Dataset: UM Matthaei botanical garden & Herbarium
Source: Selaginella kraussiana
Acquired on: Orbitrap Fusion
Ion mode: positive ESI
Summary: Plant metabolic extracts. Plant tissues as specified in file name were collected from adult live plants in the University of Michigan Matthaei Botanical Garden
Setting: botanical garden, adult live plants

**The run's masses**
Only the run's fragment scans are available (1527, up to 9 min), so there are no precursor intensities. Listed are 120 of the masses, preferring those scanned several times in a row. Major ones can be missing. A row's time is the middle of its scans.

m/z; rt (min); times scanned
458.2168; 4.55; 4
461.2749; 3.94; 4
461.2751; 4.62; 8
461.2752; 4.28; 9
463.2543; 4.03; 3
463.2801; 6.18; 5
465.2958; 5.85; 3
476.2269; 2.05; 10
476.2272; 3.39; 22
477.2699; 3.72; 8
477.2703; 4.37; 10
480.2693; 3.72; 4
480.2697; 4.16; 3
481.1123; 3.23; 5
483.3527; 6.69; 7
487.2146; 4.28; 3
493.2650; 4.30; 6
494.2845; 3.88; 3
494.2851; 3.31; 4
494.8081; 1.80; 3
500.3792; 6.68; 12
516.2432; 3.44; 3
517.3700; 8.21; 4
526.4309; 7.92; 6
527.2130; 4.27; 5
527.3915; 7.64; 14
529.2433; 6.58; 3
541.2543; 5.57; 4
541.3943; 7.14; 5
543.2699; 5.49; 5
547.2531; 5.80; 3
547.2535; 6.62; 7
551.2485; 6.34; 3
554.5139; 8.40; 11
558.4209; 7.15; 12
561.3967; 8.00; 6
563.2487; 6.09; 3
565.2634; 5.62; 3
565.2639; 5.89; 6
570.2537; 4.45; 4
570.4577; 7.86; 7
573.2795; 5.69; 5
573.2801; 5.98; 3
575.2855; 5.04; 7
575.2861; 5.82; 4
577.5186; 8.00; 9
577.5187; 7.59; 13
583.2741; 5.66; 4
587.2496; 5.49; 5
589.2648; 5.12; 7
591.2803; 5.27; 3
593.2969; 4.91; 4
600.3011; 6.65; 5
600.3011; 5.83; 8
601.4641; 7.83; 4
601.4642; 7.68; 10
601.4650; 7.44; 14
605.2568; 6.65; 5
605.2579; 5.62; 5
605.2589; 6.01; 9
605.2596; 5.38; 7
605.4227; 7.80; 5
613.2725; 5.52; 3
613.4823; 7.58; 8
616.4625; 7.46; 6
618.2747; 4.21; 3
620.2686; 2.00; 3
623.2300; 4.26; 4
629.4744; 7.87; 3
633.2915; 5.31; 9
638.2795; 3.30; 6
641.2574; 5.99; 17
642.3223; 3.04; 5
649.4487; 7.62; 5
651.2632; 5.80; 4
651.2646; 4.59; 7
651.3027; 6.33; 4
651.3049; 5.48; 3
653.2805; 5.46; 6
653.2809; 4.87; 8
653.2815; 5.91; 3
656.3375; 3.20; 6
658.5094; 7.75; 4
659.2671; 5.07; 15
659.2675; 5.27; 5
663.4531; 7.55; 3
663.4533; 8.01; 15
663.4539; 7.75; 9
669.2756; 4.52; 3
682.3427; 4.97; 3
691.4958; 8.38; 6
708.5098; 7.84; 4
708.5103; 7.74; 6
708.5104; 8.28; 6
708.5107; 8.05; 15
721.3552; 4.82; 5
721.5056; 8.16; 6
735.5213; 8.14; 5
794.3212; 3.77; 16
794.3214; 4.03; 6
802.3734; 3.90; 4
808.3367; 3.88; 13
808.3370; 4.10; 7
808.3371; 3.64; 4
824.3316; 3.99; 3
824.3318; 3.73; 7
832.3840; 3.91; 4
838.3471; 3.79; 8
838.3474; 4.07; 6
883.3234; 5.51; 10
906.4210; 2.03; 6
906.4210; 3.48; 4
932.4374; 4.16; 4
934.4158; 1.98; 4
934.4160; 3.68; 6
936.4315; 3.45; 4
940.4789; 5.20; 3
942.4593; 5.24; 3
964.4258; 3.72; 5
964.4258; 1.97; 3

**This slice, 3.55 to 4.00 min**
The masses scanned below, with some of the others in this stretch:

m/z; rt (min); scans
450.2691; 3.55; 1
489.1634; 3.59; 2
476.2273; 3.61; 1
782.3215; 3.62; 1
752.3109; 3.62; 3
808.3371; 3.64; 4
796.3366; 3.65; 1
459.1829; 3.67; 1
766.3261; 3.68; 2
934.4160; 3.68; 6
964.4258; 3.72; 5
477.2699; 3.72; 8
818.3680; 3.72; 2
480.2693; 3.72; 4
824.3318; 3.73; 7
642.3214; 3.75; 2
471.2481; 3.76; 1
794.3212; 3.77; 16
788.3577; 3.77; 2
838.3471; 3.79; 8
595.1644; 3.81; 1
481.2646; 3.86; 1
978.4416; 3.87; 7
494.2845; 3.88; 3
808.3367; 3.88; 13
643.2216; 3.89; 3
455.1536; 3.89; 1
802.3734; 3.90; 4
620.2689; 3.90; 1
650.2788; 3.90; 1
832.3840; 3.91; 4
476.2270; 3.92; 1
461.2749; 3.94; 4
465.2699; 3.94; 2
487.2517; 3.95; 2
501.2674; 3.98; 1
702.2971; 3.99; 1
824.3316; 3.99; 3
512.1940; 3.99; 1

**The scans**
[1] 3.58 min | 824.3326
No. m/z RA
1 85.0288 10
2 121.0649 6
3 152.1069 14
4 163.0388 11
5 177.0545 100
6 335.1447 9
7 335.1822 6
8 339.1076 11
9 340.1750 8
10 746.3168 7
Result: Ion C39H54NO18+, likely [M+H]+ of C39H53NO18; structure open. Estimated probability 0.84.
Fragment ions:
85.0288 = C4H5O2+
121.0649 = C8H9O+
152.1069 = C9H14NO+
163.0388 = C9H7O3+
177.0545 = C10H9O3+
335.1447 = C25H19O+
339.1076 = C16H19O8+
340.1750 = C17H26NO6+

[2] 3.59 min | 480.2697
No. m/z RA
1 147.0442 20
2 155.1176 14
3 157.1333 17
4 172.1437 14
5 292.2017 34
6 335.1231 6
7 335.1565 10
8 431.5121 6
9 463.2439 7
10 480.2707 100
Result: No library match. Ranked ion formulas (unconfirmed): C24H38N3O7+, score 0.85; C28H38N3O2S+, score 0.12. Under C24H38N3O7+: assigned product ions: 463.2439 C24H35N2O7+, 335.1231 C16H19N2O6+, 292.2017 C16H26N3O2+, 172.1437 C8H18N3O+, 157.1333 C8H17N2O+, 155.1176 C8H15N2O+, 147.0442 C9H7O2+. Mass differences fit NH3 to 463.2439.

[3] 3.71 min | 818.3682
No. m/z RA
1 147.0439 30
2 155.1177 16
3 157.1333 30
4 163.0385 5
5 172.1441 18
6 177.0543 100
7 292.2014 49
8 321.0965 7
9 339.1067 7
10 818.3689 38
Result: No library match. No confident formula. Fragments with one fitting formula: 172.1441 C8H18N3O+.

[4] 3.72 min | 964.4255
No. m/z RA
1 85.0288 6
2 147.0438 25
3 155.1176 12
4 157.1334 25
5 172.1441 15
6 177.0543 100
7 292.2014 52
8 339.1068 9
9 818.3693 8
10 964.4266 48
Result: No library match. No confident formula. Fragments with one fitting formula: 172.1441 C8H18N3O+, 85.0288 C4H5O2+.

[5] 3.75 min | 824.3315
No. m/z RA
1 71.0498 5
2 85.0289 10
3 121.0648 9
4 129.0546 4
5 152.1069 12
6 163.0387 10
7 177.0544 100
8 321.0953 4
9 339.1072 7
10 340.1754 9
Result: Ion C39H54NO18+, likely [M+H]+ of C39H53NO18; structure open. Estimated probability 0.87.
Fragment ions:
71.0498 = C4H7O+
85.0289 = C4H5O2+
121.0648 = C8H9O+
129.0546 = C6H9O3+
152.1069 = C9H14NO+
163.0387 = C9H7O3+
177.0544 = C10H9O3+
339.1072 = C16H19O8+
340.1754 = C17H26NO6+

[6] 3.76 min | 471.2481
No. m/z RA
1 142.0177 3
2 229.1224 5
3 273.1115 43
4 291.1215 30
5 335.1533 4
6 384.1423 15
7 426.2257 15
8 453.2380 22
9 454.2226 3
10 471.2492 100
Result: Best ion formula, uncertain: C26H35N2O6+. Estimated probability 0.88.
Fragment ions:
229.1224 = C15H17O2+
273.1115 = C16H17O4+
291.1215 = C16H19O5+
426.2257 = C25H32NO5+
453.2380 = C26H33N2O5+
454.2226 = C26H32NO6+
471.2492 = C26H35N2O6+ precursor

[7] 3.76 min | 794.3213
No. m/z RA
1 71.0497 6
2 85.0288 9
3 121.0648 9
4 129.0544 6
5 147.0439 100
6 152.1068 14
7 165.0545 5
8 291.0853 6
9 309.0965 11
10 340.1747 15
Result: Ion C38H52NO17+, likely [M+H]+ of C38H51NO17; structure open. Estimated probability 0.77. Class: Organooxygen compounds.
Fragment ions:
71.0497 = C4H7O+
85.0288 = C4H5O2+
121.0648 = C8H9O+
129.0544 = C6H9O3+
147.0439 = C9H7O2+
152.1068 = C9H14NO+
165.0545 = C9H9O3+
291.0853 = C15H15O6+
309.0965 = C15H17O7+
340.1747 = C17H26NO6+

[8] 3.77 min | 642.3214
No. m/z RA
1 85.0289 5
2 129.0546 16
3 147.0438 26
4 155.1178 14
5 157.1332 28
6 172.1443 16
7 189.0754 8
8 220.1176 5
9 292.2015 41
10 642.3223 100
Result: Best ion formula, uncertain: C30H48N3O12+. Estimated probability 0.79.
Fragment ions:
85.0289 = C4H5O2+
129.0546 = C6H9O3+
147.0438 = C9H7O2+
155.1178 = C8H15N2O+
157.1332 = C8H17N2O+
172.1443 = C8H18N3O+
189.0754 = C8H13O5+
220.1176 = C9H18NO5+
292.2015 = C16H26N3O2+
642.3223 = C30H48N3O12+ precursor

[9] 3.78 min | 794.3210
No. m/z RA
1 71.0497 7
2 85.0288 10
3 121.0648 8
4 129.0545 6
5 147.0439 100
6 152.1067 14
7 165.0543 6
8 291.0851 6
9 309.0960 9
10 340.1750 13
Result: Ion C38H52NO17+, likely [M+H]+ of C38H51NO17; structure open. Estimated probability 0.77. Class: Organooxygen compounds.
Fragment ions:
71.0497 = C4H7O+
85.0288 = C4H5O2+
121.0648 = C8H9O+
129.0545 = C6H9O3+
147.0439 = C9H7O2+
152.1067 = C9H14NO+
165.0543 = C9H9O3+
309.0960 = C15H17O7+
340.1750 = C17H26NO6+

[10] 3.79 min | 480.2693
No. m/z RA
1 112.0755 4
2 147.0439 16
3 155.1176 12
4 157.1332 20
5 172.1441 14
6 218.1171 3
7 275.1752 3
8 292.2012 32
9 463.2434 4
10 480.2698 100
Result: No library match. Ranked ion formulas (unconfirmed): C24H38N3O7+, score 0.57. Under C24H38N3O7+: assigned product ions: 463.2434 C24H35N2O7+, 292.2012 C16H26N3O2+, 275.1752 C16H23N2O2+, 218.1171 C13H16NO2+, 172.1441 C8H18N3O+, 157.1332 C8H17N2O+, 155.1176 C8H15N2O+, 147.0439 C9H7O2+, 112.0755 C6H10NO+. Mass differences fit NH3 to 463.2434.

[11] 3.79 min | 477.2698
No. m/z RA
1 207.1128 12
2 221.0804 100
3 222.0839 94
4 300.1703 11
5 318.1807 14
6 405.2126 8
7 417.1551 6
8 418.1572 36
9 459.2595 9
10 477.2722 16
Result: Ion C24H37N4O6+, likely [M+H]+ of C24H36N4O6; structure open. This scan alone may not settle the call. Estimated probability 0.90.
Fragment ions:
207.1128 = C11H15N2O2+
221.0804 = C12H13O4+
300.1703 = C17H22N3O2+
318.1807 = C17H24N3O3+
405.2126 = C20H29N4O5+
459.2595 = C24H35N4O5+
477.2722 = C24H37N4O6+ precursor

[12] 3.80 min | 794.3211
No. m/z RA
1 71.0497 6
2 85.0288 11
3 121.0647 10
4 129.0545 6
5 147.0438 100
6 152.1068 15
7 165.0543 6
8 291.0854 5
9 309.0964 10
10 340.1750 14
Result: Ion C38H52NO17+, likely [M+H]+ of C38H51NO17; structure open. Estimated probability 0.77. Class: Organooxygen compounds.
Fragment ions:
71.0497 = C4H7O+
85.0288 = C4H5O2+
121.0647 = C8H9O+
129.0545 = C6H9O3+
147.0438 = C9H7O2+
152.1068 = C9H14NO+
165.0543 = C9H9O3+
291.0854 = C15H15O6+
309.0964 = C15H17O7+
340.1750 = C17H26NO6+

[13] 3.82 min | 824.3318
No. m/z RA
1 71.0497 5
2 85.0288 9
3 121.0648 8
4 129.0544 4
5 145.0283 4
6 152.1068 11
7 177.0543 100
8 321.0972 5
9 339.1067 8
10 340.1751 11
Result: Ion C39H54NO18+, likely [M+H]+ of C39H53NO18; structure open. Estimated probability 0.87.
Fragment ions:
71.0497 = C4H7O+
85.0288 = C4H5O2+
121.0648 = C8H9O+
152.1068 = C9H14NO+
177.0543 = C10H9O3+
321.0972 = C16H17O7+
339.1067 = C16H19O8+
340.1751 = C17H26NO6+

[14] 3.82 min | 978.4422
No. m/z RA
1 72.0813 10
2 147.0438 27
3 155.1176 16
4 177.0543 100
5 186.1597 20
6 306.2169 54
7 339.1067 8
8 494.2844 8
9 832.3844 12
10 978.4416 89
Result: Best ion formula, uncertain: C47H68N3O19+. Estimated probability 0.53.
Fragment ions:
72.0813 = C4H10N+
147.0438 = C9H7O2+
155.1176 = C8H15N2O+
177.0543 = C10H9O3+
186.1597 = C9H20N3O+
306.2169 = C17H28N3O2+
339.1067 = C16H19O8+
978.4416 = C47H68N3O19+ precursor

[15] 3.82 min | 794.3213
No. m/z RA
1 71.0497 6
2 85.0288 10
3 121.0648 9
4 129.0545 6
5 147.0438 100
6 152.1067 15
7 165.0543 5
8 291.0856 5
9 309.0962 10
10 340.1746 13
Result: Ion C38H52NO17+, likely [M+H]+ of C38H51NO17; structure open. Estimated probability 0.77. Class: Organooxygen compounds.
Fragment ions:
71.0497 = C4H7O+
85.0288 = C4H5O2+
121.0648 = C8H9O+
129.0545 = C6H9O3+
147.0438 = C9H7O2+
152.1067 = C9H14NO+
165.0543 = C9H9O3+
291.0856 = C15H15O6+
309.0962 = C15H17O7+
340.1746 = C17H26NO6+

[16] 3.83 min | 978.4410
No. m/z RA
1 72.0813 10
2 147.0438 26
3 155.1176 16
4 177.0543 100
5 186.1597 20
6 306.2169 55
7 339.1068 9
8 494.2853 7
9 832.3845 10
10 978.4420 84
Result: Best ion formula, uncertain: C47H68N3O19+. Estimated probability 0.53.
Fragment ions:
72.0813 = C4H10N+
147.0438 = C9H7O2+
155.1176 = C8H15N2O+
177.0543 = C10H9O3+
186.1597 = C9H20N3O+
306.2169 = C17H28N3O2+
339.1068 = C16H19O8+
978.4420 = C47H68N3O19+ precursor

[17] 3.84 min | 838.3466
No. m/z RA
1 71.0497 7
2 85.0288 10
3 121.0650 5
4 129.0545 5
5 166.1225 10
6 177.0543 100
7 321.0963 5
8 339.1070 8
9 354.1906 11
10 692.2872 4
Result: Best ion formula, uncertain: C40H56NO18+. Estimated probability 0.50.
Fragment ions:
71.0497 = C4H7O+
85.0288 = C4H5O2+
121.0650 = C8H9O+
129.0545 = C6H9O3+
166.1225 = C10H16NO+
177.0543 = C10H9O3+
321.0963 = C16H17O7+
339.1070 = C16H19O8+
354.1906 = C18H28NO6+

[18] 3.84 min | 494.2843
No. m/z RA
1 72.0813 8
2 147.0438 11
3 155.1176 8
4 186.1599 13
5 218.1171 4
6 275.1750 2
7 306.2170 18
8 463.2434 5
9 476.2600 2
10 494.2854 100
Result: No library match. Ranked ion formulas (unconfirmed): C29H40N3O2S+, score 0.10. Mass differences fit CH5N to 463.2434. Fragments with one fitting formula: 72.0813 C4H10N+.

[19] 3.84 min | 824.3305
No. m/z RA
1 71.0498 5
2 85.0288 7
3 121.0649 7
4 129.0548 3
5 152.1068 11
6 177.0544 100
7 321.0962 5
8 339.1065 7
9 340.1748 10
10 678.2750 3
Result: Ion C39H54NO18+, likely [M+H]+ of C39H53NO18; structure open. Estimated probability 0.87.
Fragment ions:
71.0498 = C4H7O+
85.0288 = C4H5O2+
121.0649 = C8H9O+
152.1068 = C9H14NO+
177.0544 = C10H9O3+
321.0962 = C16H17O7+
339.1065 = C16H19O8+
340.1748 = C17H26NO6+

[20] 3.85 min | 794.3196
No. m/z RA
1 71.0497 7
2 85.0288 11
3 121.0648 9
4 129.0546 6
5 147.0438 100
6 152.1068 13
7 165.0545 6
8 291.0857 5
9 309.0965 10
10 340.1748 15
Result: Ion C38H52NO17+, likely [M+H]+ of C38H51NO17; structure open. Estimated probability 0.77. Class: Organooxygen compounds.
Fragment ions:
71.0497 = C4H7O+
85.0288 = C4H5O2+
121.0648 = C8H9O+
129.0546 = C6H9O3+
147.0438 = C9H7O2+
152.1068 = C9H14NO+
165.0545 = C9H9O3+
291.0857 = C15H15O6+
309.0965 = C15H17O7+
340.1748 = C17H26NO6+

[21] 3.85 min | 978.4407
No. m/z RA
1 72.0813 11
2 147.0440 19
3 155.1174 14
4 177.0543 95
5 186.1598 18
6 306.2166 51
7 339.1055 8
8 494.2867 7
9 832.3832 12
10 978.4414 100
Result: Best ion formula, uncertain: C47H68N3O19+. Estimated probability 0.53.
Fragment ions:
72.0813 = C4H10N+
147.0440 = C9H7O2+
155.1174 = C8H15N2O+
177.0543 = C10H9O3+
186.1598 = C9H20N3O+
306.2166 = C17H28N3O2+
339.1055 = C11H19N2O10+
978.4414 = C47H68N3O19+ precursor

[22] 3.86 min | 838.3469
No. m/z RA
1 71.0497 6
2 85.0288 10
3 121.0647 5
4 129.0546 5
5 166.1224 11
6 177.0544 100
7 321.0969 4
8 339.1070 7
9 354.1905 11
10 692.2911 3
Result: Best ion formula, uncertain: C40H56NO18+. Estimated probability 0.50.
Fragment ions:
71.0497 = C4H7O+
85.0288 = C4H5O2+
121.0647 = C8H9O+
129.0546 = C6H9O3+
166.1224 = C10H16NO+
177.0544 = C10H9O3+
321.0969 = C16H17O7+
339.1070 = C16H19O8+
354.1905 = C18H28NO6+

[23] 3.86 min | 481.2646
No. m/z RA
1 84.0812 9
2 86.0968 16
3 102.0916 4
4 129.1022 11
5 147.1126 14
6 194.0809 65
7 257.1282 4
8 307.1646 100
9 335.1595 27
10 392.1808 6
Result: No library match. Ranked ion formulas (unconfirmed): C23H37N4O7+, score 0.46. Fragments with one fitting formula: 147.1126 C6H15N2O2+, 86.0968 C5H12N+, 84.0812 C5H10N+. Commonly read as 86.0968 (leucine or isoleucine immonium), though other structures fit.

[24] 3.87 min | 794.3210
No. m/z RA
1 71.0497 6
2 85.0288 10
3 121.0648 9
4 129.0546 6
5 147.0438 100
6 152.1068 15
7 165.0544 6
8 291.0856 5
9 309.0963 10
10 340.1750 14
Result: Ion C38H52NO17+, likely [M+H]+ of C38H51NO17; structure open. Estimated probability 0.77. Class: Organooxygen compounds.
Fragment ions:
71.0497 = C4H7O+
85.0288 = C4H5O2+
121.0648 = C8H9O+
129.0546 = C6H9O3+
147.0438 = C9H7O2+
152.1068 = C9H14NO+
165.0544 = C9H9O3+
291.0856 = C15H15O6+
309.0963 = C15H17O7+
340.1750 = C17H26NO6+

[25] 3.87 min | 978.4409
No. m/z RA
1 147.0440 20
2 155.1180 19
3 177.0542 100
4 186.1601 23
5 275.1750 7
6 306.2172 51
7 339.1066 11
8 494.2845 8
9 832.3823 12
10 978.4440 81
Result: Best ion formula, uncertain: C47H68N3O19+. Estimated probability 0.53.
Fragment ions:
147.0440 = C9H7O2+
155.1180 = C8H15N2O+
177.0542 = C10H9O3+
186.1601 = C9H20N3O+
275.1750 = C16H23N2O2+
306.2172 = C17H28N3O2+
978.4440 = C47H68N3O19+ precursor

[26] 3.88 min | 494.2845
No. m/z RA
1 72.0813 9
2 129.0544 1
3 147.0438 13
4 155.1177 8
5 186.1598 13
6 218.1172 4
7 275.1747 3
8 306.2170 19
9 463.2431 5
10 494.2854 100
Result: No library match. Ranked ion formulas (unconfirmed): C25H40N3O7+, score 0.22. Mass differences fit CH5N to 463.2431. Fragments with one fitting formula: 72.0813 C4H10N+.

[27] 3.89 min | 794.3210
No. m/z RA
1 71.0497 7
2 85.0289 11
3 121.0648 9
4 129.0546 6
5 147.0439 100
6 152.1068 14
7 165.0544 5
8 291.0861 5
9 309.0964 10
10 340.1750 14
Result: Ion C38H52NO17+, likely [M+H]+ of C38H51NO17; structure open. Estimated probability 0.77. Class: Organooxygen compounds.
Fragment ions:
71.0497 = C4H7O+
85.0289 = C4H5O2+
121.0648 = C8H9O+
129.0546 = C6H9O3+
147.0439 = C9H7O2+
152.1068 = C9H14NO+
165.0544 = C9H9O3+
291.0861 = C15H15O6+
309.0964 = C15H17O7+
340.1750 = C17H26NO6+

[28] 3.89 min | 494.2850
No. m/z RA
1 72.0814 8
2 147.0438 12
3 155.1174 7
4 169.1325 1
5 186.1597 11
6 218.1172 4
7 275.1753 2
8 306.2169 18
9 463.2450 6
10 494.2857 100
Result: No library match. Ranked ion formulas (unconfirmed): C25H40N3O7+, score 0.09. Mass differences fit CH5N to 463.2450. Fragments with one fitting formula: 72.0814 C4H10N+.

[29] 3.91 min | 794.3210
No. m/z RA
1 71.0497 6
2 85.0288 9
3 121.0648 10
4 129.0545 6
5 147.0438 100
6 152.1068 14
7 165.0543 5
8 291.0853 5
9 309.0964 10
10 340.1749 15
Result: Ion C38H52NO17+, likely [M+H]+ of C38H51NO17; structure open. Estimated probability 0.77. Class: Organooxygen compounds.
Fragment ions:
71.0497 = C4H7O+
85.0288 = C4H5O2+
121.0648 = C8H9O+
129.0545 = C6H9O3+
147.0438 = C9H7O2+
152.1068 = C9H14NO+
165.0543 = C9H9O3+
291.0853 = C15H15O6+
309.0964 = C15H17O7+
340.1749 = C17H26NO6+

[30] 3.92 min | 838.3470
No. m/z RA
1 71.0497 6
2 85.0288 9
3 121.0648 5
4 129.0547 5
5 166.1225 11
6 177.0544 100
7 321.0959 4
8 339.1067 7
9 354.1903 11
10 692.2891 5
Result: Best ion formula, uncertain: C40H56NO18+. Estimated probability 0.50.
Fragment ions:
71.0497 = C4H7O+
85.0288 = C4H5O2+
121.0648 = C8H9O+
129.0547 = C6H9O3+
166.1225 = C10H16NO+
177.0544 = C10H9O3+
321.0959 = C16H17O7+
339.1067 = C16H19O8+
354.1903 = C18H28NO6+

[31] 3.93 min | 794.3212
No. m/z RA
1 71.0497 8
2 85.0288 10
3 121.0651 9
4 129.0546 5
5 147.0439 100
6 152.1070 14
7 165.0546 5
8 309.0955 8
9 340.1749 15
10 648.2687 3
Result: Ion C38H52NO17+, likely [M+H]+ of C38H51NO17; structure open. Estimated probability 0.77. Class: Organooxygen compounds.
Fragment ions:
71.0497 = C4H7O+
85.0288 = C4H5O2+
121.0651 = C8H9O+
129.0546 = C6H9O3+
147.0439 = C9H7O2+
152.1070 = C9H14NO+
165.0546 = C9H9O3+
340.1749 = C17H26NO6+

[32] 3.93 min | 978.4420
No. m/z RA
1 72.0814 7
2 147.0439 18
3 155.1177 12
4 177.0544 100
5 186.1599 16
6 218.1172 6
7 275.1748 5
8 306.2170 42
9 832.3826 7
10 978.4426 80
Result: Best ion formula, uncertain: C47H68N3O19+. Estimated probability 0.53.
Fragment ions:
72.0814 = C4H10N+
147.0439 = C9H7O2+
155.1177 = C8H15N2O+
177.0544 = C10H9O3+
186.1599 = C9H20N3O+
218.1172 = C13H16NO2+
275.1748 = C16H23N2O2+
306.2170 = C17H28N3O2+
978.4426 = C47H68N3O19+ precursor

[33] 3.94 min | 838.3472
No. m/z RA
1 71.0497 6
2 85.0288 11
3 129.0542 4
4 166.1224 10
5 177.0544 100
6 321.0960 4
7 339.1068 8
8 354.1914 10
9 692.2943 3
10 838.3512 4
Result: Best ion formula, uncertain: C40H56NO18+. Estimated probability 0.50.
Fragment ions:
71.0497 = C4H7O+
85.0288 = C4H5O2+
129.0542 = C6H9O3+
166.1224 = C10H16NO+
177.0544 = C10H9O3+
339.1068 = C16H19O8+
354.1914 = C18H28NO6+
838.3512 = C40H56NO18+ precursor

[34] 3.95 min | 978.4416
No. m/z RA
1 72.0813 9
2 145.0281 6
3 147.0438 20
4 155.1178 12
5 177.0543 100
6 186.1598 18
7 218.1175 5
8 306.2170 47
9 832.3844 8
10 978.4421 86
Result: Best ion formula, uncertain: C47H68N3O19+. Estimated probability 0.53.
Fragment ions:
72.0813 = C4H10N+
145.0281 = C9H5O2+
147.0438 = C9H7O2+
155.1178 = C8H15N2O+
177.0543 = C10H9O3+
186.1598 = C9H20N3O+
218.1175 = C13H16NO2+
306.2170 = C17H28N3O2+
978.4421 = C47H68N3O19+ precursor

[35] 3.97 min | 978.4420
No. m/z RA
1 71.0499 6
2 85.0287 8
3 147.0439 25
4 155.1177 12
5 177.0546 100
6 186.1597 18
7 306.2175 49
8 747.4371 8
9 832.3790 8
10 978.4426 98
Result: Best ion formula, uncertain: C47H68N3O19+. Estimated probability 0.53.
Fragment ions:
71.0499 = C4H7O+
85.0287 = C4H5O2+
147.0439 = C9H7O2+
155.1177 = C8H15N2O+
177.0546 = C10H9O3+
186.1597 = C9H20N3O+
306.2175 = C17H28N3O2+
978.4426 = C47H68N3O19+ precursor

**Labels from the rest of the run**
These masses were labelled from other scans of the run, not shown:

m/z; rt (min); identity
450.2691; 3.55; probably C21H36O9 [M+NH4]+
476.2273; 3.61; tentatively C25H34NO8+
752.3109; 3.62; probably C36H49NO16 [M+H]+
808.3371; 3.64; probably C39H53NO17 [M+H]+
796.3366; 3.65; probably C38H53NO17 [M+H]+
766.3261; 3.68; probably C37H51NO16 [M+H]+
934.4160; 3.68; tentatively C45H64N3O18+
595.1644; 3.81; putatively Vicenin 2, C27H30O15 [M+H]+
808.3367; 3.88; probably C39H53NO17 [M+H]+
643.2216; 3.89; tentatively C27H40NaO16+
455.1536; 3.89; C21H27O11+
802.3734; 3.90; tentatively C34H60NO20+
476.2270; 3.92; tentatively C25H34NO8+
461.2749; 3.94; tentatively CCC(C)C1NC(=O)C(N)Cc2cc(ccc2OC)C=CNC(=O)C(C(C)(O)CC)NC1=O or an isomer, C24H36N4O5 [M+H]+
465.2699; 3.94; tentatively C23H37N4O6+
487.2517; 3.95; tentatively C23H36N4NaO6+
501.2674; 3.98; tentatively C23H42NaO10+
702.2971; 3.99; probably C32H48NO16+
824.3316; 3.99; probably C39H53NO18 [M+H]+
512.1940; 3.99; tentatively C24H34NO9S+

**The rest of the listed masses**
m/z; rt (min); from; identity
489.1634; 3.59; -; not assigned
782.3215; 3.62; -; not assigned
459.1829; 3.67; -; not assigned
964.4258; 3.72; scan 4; not assigned
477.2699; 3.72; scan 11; probably C24H36N4O6 [M+H]+
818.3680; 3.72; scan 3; not assigned
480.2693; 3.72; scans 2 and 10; not assigned
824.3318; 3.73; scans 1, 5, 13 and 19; probably C39H53NO18 [M+H]+
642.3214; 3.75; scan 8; tentatively C30H48N3O12+
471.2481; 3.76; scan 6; tentatively C26H35N2O6+
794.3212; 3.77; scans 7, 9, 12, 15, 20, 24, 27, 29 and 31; probably C38H51NO17 [M+H]+
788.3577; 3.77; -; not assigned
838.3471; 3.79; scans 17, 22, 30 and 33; tentatively C40H56NO18+
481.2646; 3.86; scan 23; not assigned
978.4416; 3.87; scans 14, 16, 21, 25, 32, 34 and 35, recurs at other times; tentatively C47H68N3O19+ (perhaps background, or a peak's tail)
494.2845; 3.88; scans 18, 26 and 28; not assigned
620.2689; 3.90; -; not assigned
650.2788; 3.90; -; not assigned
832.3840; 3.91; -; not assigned